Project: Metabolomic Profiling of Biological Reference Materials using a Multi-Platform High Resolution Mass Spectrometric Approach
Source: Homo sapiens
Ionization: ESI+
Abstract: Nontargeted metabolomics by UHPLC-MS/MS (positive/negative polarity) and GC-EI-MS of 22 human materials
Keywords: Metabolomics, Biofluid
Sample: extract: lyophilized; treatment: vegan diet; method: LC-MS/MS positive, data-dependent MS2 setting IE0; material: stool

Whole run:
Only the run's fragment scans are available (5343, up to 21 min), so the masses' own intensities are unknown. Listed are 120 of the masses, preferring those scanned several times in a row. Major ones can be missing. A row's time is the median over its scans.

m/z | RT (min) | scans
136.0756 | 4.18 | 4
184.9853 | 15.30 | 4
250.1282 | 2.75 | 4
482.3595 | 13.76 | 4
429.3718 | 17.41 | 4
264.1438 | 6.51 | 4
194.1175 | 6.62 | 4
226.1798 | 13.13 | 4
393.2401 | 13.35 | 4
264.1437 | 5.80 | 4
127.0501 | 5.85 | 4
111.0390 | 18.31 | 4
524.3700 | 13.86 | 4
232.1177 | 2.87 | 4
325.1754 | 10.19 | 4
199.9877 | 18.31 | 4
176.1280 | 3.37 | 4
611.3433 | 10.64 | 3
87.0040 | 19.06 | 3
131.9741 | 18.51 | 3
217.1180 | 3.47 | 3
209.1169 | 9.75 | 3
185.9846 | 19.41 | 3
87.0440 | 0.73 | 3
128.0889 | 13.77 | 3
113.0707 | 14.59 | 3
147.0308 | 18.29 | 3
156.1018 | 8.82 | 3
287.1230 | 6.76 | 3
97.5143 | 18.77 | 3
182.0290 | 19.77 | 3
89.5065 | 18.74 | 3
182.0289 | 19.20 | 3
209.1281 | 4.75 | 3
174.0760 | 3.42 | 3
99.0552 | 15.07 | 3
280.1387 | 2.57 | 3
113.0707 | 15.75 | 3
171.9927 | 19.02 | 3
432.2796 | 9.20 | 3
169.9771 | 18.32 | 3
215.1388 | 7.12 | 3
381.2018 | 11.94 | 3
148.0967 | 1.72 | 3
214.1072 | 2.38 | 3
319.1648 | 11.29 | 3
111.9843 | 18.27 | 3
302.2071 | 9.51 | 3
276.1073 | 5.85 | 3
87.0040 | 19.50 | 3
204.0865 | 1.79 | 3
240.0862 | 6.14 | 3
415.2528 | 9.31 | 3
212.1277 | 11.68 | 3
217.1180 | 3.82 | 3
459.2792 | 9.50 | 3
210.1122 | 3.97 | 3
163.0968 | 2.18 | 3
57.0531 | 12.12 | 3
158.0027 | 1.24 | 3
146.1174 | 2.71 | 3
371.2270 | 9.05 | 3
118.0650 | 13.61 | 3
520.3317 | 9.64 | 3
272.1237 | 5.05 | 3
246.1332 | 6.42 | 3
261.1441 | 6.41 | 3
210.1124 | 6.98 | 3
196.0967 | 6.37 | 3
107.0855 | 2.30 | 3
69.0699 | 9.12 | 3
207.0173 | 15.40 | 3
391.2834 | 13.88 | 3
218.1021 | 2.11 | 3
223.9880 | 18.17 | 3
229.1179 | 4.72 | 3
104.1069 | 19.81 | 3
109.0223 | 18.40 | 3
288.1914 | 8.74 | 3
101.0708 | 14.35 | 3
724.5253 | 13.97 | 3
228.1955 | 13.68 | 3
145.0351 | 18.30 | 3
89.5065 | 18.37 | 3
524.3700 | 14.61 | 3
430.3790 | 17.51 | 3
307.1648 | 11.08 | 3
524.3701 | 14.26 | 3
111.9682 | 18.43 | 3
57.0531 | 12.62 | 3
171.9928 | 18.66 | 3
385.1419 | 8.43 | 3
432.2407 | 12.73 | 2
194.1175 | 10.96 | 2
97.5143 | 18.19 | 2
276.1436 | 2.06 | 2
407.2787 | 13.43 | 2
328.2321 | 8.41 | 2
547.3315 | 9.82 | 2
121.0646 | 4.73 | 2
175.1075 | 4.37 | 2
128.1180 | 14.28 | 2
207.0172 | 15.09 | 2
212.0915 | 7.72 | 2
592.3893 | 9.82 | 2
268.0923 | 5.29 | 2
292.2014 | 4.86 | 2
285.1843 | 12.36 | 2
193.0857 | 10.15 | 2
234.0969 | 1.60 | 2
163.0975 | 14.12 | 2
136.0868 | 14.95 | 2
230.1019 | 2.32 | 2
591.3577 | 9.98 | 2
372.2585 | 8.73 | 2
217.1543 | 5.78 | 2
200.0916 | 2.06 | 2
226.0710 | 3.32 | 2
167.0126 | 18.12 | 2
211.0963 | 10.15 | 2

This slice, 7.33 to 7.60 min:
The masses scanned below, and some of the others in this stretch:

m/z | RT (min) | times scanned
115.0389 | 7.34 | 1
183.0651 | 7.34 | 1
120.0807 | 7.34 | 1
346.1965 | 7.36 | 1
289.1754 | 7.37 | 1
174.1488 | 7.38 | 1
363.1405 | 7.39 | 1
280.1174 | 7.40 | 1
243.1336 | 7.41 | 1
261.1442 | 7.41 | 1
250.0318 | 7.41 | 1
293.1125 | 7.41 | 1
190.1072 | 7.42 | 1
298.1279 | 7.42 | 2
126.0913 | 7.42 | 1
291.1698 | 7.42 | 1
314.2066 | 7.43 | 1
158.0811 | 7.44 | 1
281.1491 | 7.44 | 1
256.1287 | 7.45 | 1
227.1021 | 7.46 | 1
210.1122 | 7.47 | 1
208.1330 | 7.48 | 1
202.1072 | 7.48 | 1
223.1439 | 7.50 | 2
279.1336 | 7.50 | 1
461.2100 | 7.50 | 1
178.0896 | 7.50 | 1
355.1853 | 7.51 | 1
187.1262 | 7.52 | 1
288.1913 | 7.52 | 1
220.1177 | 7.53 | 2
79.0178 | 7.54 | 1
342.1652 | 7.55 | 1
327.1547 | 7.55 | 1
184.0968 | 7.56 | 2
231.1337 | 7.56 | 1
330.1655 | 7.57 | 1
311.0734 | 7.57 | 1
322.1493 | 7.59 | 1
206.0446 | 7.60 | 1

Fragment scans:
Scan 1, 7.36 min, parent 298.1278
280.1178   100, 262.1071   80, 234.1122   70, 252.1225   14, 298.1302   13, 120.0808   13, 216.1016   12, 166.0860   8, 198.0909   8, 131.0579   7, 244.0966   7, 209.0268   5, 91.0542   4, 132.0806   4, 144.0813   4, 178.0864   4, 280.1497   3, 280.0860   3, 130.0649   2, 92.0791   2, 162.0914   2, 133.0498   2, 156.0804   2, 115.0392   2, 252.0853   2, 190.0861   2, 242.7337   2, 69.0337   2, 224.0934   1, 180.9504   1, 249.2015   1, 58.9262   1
Level 3: related to the [M+H]+ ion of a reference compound, O=CC(NC(Cc1ccccc1)C(=O)O)C(O)C(O)C(O)CO, with -CH2O (-30.0106 Da). Formula C14H19NO6, [M+H]+. The scaffold is a hypothesis.
Peak assignments: 298.1302 C14H20NO6+ precursor; 280.1178 C14H18NO5+ (H2O lost); 262.1071 C14H16NO4+ (2 H2O lost); 252.1225 C13H18NO4+ (CH2O2 lost); 244.0966 C14H14NO3+ (3 H2O lost); 234.1122 C13H16NO3+ (CH2O2 + H2O lost); 216.1016 C13H14NO2+; 198.0909 C13H12NO+; 190.0861 C11H12NO2+; 178.0864 C10H12NO2+; 166.0860 C9H12NO2+; 162.0914 C10H12NO+; 156.0804 C11H10N+; 144.0813 C10H10N+; 132.0806 C9H10N+; 130.0649 C9H8N+; 120.0808 C8H10N+; 91.0542 C7H7+; 69.0337 C4H5O+

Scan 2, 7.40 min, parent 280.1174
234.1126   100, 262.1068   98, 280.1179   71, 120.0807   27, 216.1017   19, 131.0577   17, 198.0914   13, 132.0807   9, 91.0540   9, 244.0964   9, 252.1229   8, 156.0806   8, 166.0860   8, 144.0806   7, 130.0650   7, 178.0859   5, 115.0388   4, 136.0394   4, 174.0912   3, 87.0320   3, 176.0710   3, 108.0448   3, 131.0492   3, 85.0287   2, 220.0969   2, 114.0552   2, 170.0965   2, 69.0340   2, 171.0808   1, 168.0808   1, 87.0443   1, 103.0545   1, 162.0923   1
Appears at about the same time as scan 1, and together they fit one molecule, C14H19NO6, as [M+H]+ there and [M+H-H2O]+ here. That would make the ion C14H18NO5+.
Peak assignments: 280.1179 C14H18NO5+ precursor; 262.1068 C14H16NO4+ (H2O lost); 252.1229 C13H18NO4+ (CO lost); 244.0964 C14H14NO3+ (2 H2O lost); 234.1126 C13H16NO3+ (CH2O2 lost); 216.1017 C13H14NO2+ (CH2O2 + H2O lost); 198.0914 C13H12NO+; 178.0859 C10H12NO2+; 166.0860 C9H12NO2+; 156.0806 C11H10N+; 144.0806 C10H10N+; 132.0807 C9H10N+; 130.0650 C9H8N+; 120.0807 C8H10N+; 115.0388 C5H7O3+; 91.0540 C7H7+

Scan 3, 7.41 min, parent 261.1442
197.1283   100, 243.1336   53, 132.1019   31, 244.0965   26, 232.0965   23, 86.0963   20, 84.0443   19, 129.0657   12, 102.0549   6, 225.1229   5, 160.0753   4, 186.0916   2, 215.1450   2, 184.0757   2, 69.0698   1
Likely formula C11H20N2O5 ([M+H]+, ion C11H21N2O5+). (p = 0.95). Likely class: Carboxylic acids and derivatives.
Peak assignments: 243.1336 C11H19N2O4+ (H2O lost); 225.1229 C11H17N2O3+ (2 H2O lost); 197.1283 C10H17N2O2+ (CH2O2 + H2O lost); 132.1019 C6H14NO2+; 129.0657 C5H9N2O2+; 102.0549 C4H8NO2+; 86.0963 C5H12N+; 84.0443 C4H6NO+
Chance of each structure for C11H20N2O5 [M+H]+: Glu-Leu, CC(C)CC(NC(=O)C(N)CCC(=O)O)C(=O)O 0.34; glutamylisoleucine, CCC(C)C(NC(=O)C(N)CCC(=O)O)C(=O)O 0.05; other 0.61

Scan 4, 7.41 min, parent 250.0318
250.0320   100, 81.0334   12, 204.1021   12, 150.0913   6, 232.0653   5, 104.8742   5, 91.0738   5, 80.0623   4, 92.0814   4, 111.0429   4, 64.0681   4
Best ion formula, uncertain: C9H9NNaO6+. This ion alone may not settle the call.

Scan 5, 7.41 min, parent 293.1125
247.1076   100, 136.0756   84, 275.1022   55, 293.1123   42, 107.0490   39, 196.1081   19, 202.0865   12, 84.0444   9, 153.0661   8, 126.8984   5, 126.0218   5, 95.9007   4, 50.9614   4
Likely formula C14H16N2O5 ([M+H]+, ion C14H17N2O5+). (p = 0.95). Likely class: Carboxylic acids and derivatives.
Peak assignments: 293.1123 C14H17N2O5+ precursor; 275.1022 C14H15N2O4+ (H2O lost); 247.1076 C13H15N2O3+ (CH2O2 lost); 202.0865 C12H12NO2+ (C2H5NO3 lost); 153.0661 C7H9N2O2+; 136.0756 C8H10NO+; 107.0490 C7H7O+; 84.0444 C4H6NO+
Chance of each structure: O=C(O)CCC1NC(=O)C(Cc2ccc(O)cc2)NC1=O as [M+H]+ (in silico) 0.16; alpha-Glutamyl-Tyrosine, NC(CCC(=O)O)C(=O)NC(Cc1ccc(O)cc1)C(=O)O as [M+H-H2O]+ 0.05; other 0.79

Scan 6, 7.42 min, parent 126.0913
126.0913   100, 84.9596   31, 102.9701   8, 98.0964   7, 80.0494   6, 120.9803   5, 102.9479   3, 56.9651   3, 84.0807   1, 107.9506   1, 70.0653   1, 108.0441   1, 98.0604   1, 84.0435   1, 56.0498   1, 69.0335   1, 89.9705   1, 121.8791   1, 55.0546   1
Best ion formula, uncertain: C7H12NO+. A better scan would help confirm this.

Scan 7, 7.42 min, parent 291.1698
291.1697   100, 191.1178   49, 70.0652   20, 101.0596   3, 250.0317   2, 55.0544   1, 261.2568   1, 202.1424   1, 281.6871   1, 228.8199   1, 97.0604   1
Likely formula C16H22N2O3 ([M+H]+, ion C16H23N2O3+). (p = 0.94).
Peak assignments: 291.1697 C16H23N2O3+ precursor; 191.1178 C11H15N2O+; 101.0596 C5H9O2+; 70.0652 C4H8N+

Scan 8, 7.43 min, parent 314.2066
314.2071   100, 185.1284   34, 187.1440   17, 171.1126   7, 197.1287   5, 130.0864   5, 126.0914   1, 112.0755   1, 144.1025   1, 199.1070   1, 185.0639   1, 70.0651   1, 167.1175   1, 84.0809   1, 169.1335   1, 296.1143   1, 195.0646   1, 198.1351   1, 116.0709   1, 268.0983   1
Best ion formula, uncertain: C15H28N3O4+. The call may need more than this one scan. (p = 0.54).
Peak assignments: 314.2071 C15H28N3O4+ precursor; 197.1287 C10H17N2O2+; 187.1440 C9H19N2O2+; 185.1284 C9H17N2O2+; 171.1126 C8H15N2O2+; 130.0864 C6H12NO2+; 126.0914 C7H12NO+
Chance of each structure for C15H27N3O4 [M+H]+: Pro-Val-Val, CC(C)C(NC(=O)C(NC(=O)C1CCCN1)C(C)C)C(=O)O 0.23; other 0.77

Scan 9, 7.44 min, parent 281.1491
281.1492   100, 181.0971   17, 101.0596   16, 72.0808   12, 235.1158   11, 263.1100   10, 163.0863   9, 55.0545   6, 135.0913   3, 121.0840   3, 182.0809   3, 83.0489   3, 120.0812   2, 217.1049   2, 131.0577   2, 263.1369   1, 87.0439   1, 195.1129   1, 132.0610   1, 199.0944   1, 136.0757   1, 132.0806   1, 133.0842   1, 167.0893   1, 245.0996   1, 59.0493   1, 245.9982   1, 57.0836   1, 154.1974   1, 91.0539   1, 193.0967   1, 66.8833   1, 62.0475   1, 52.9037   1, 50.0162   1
Best ion formula, uncertain: C14H21N2O4+. (p = 0.65).
Peak assignments: 281.1492 C14H21N2O4+ precursor; 195.1129 C10H15N2O2+ (C4H6O2 lost); 193.0967 C10H13N2O2+ (C4H8O2 lost); 182.0809 C9H12NO3+ (C5H9NO lost); 181.0971 C9H13N2O2+; 163.0863 C9H11N2O+; 136.0757 C8H10NO+; 135.0913 C8H11N2+; 132.0806 C9H10N+; 120.0812 C8H10N+; 101.0596 C5H9O2+; 91.0539 C7H7+; 87.0439 C4H7O2+; 83.0489 C5H7O+; 72.0808 C4H10N+; 59.0493 C3H7O+; 55.0545 C4H7+

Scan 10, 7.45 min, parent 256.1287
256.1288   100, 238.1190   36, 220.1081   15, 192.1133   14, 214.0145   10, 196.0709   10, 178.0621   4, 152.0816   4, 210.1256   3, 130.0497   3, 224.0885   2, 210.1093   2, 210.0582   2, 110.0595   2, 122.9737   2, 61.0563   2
Likely formula C11H17N3O4 ([M+H]+, ion C11H18N3O4+). (p = 0.84).
Peak assignments: 256.1288 C11H18N3O4+ precursor; 238.1190 C11H16N3O3+ (H2O lost); 220.1081 C11H14N3O2+ (2 H2O lost); 196.0709 C8H10N3O3+ (C3H8O lost); 192.1133 C10H14N3O+ (CH2O2 + H2O lost); 178.0621 C10H10O3+•; 152.0816 C7H10N3O+; 130.0497 C5H8NO3+; 110.0595 C6H8NO+

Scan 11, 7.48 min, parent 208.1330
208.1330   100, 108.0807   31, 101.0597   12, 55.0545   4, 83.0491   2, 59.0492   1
Ion formula C12H18NO2+; adduct and structure open. (p = 1.00).
Peak assignments: 208.1330 C12H18NO2+ precursor; 108.0807 C7H10N+; 101.0597 C5H9O2+; 83.0491 C5H7O+; 55.0545 C4H7+

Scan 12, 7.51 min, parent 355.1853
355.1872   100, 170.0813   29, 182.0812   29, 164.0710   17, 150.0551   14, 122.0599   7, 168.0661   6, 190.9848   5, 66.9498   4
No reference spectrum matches. Formula candidates: C17H27N2O6+ 0.23. Low-mass fragments fit 170.0813 C8H12NO3+, 122.0599 C7H8NO+.

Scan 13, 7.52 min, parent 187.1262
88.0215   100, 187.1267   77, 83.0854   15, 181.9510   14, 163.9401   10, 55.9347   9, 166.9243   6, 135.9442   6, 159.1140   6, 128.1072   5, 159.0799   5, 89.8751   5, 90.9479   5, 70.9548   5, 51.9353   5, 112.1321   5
Tentatively 3-cyclohexyl-1,1-dimethylthiourea, CN(C)C(=S)NC1CCCCC1 (C9H18N2S, [M+H]+). A better scan would help confirm this. (p = 0.53).
Peak assignments: 187.1267 C9H19N2S+ precursor; 88.0215 C3H6NS+ (C6H13N lost); 83.0854 C6H11+
Chance of each structure for C9H18N2S [M+H]+: 3-cyclohexyl-1,1-dimethylthiourea, CN(C)C(=S)NC1CCCCC1 0.53; other 0.47

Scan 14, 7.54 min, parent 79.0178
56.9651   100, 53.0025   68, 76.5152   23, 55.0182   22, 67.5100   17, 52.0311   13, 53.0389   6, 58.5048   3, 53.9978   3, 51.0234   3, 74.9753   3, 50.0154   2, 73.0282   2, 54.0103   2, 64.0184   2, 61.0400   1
Ion formula C5H3O+; adduct and structure open. Possibly formed in the source.

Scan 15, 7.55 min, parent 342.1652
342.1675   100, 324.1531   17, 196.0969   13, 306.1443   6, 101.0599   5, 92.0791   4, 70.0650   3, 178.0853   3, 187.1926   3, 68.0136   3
Best ion formula, uncertain: C15H24N3O6+. A better scan would help confirm this. (p = 0.74).
Peak assignments: 342.1675 C15H24N3O6+ precursor; 306.1443 C15H20N3O4+ (2 H2O lost); 196.0969 C10H14NO3+; 178.0853 C10H12NO2+; 101.0599 C5H9O2+; 70.0650 C4H8N+; 68.0136 C3H2NO+

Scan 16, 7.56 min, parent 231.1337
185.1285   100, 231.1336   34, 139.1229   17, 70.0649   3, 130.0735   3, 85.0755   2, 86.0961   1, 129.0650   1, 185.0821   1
Tentatively CC(C)C(NN1CCCC1C(=O)O)C(=O)O (C10H18N2O4, [M+H]+). (p = 0.68). Likely class: Carboxylic acids and derivatives.
Peak assignments: 231.1336 C10H19N2O4+ precursor; 185.1285 C9H17N2O2+ (CH2O2 lost); 139.1229 C8H15N2+ (C2H4O4 lost)
Chance of each structure for C10H18N2O4 [M+H]+: CC(C)C(NN1CCCC1C(=O)O)C(=O)O 0.68; 2-(1-carboxybutyldiazenyl)pentanoic acid, CCCC(N=NC(CCC)C(=O)O)C(=O)O 0.06; other 0.26

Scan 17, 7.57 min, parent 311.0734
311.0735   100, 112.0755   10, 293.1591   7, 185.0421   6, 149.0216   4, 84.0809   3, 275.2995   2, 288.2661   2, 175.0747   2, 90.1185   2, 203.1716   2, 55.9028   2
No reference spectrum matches. No formula scored well. Precursor loses C6H10O5 to 149.0216. Low-mass fragments fit 84.0809 C5H10N+. Often a marker: 84.0809 (lysine or pipecolate immonium); isomers are possible.

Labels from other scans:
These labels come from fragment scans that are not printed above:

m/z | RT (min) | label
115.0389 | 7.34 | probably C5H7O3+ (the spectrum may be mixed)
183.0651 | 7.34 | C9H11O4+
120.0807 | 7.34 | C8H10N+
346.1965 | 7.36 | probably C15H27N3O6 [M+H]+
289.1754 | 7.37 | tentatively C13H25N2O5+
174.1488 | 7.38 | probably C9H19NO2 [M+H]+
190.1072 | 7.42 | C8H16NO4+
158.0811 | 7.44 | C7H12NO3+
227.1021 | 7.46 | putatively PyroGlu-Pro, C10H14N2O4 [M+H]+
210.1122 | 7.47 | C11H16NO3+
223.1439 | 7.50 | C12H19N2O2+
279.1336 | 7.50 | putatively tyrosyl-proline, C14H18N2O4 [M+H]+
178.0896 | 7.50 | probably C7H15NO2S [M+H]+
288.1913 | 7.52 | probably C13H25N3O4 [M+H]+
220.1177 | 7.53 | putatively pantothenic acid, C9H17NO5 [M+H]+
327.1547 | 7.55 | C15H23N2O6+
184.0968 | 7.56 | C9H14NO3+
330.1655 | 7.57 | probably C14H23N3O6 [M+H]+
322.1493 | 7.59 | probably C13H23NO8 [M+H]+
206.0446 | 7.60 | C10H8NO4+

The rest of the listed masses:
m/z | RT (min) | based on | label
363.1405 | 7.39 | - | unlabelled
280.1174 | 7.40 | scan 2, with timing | probably [M+H-H2O]+ of the molecule that gives 298.1279 (C14H19NO6)
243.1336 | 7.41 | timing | probably [M+H-H2O]+ of the molecule that gives 261.1442 (C11H20N2O5)
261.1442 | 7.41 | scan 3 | probably C11H20N2O5 [M+H]+
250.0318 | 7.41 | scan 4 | tentatively C9H9NNaO6+
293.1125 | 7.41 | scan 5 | probably C14H16N2O5 [M+H]+
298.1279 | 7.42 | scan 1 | probably C14H19NO6 [M+H]+
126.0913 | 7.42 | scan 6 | tentatively C7H12NO+
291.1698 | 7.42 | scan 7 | probably C16H22N2O3 [M+H]+
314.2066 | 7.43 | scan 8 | tentatively C15H28N3O4+
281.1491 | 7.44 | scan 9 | tentatively C14H21N2O4+
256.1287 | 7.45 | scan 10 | probably C11H17N3O4 [M+H]+
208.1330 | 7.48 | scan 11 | C12H18NO2+
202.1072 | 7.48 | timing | probably [M+H-H2O]+ of the molecule that gives 220.1177 (putatively pantothenic acid)
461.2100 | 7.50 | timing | probably [2M+Na]+ of the molecule that gives 220.1177 (putatively pantothenic acid)
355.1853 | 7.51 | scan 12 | unlabelled
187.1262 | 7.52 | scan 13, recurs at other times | tentatively 3-cyclohexyl-1,1-dimethylthiourea, C9H18N2S [M+H]+ (perhaps background, or a peak's tail)
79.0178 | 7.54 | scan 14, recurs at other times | probably C5H3O+ (perhaps background, or a peak's tail)
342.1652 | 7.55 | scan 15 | tentatively C15H24N3O6+
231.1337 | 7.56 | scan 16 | tentatively CC(C)C(NN1CCCC1C(=O)O)C(=O)O, C10H18N2O4 [M+H]+
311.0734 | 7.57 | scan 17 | unlabelled

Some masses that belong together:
- At 7.41 min, 2 masses probably come from one molecule, C11H20N2O5: 261.1442 [M+H]+ and 243.1336 [M+H-H2O]+.
- At 7.42 min, 2 masses probably come from one molecule, C14H19NO6: 298.1279 [M+H]+ and 280.1174 [M+H-H2O]+.
- At 7.53 min, 3 masses probably come from one molecule, putatively pantothenic acid (C9H17NO5): 220.1177 [M+H]+, 202.1072 [M+H-H2O]+ and 461.2100 [2M+Na]+.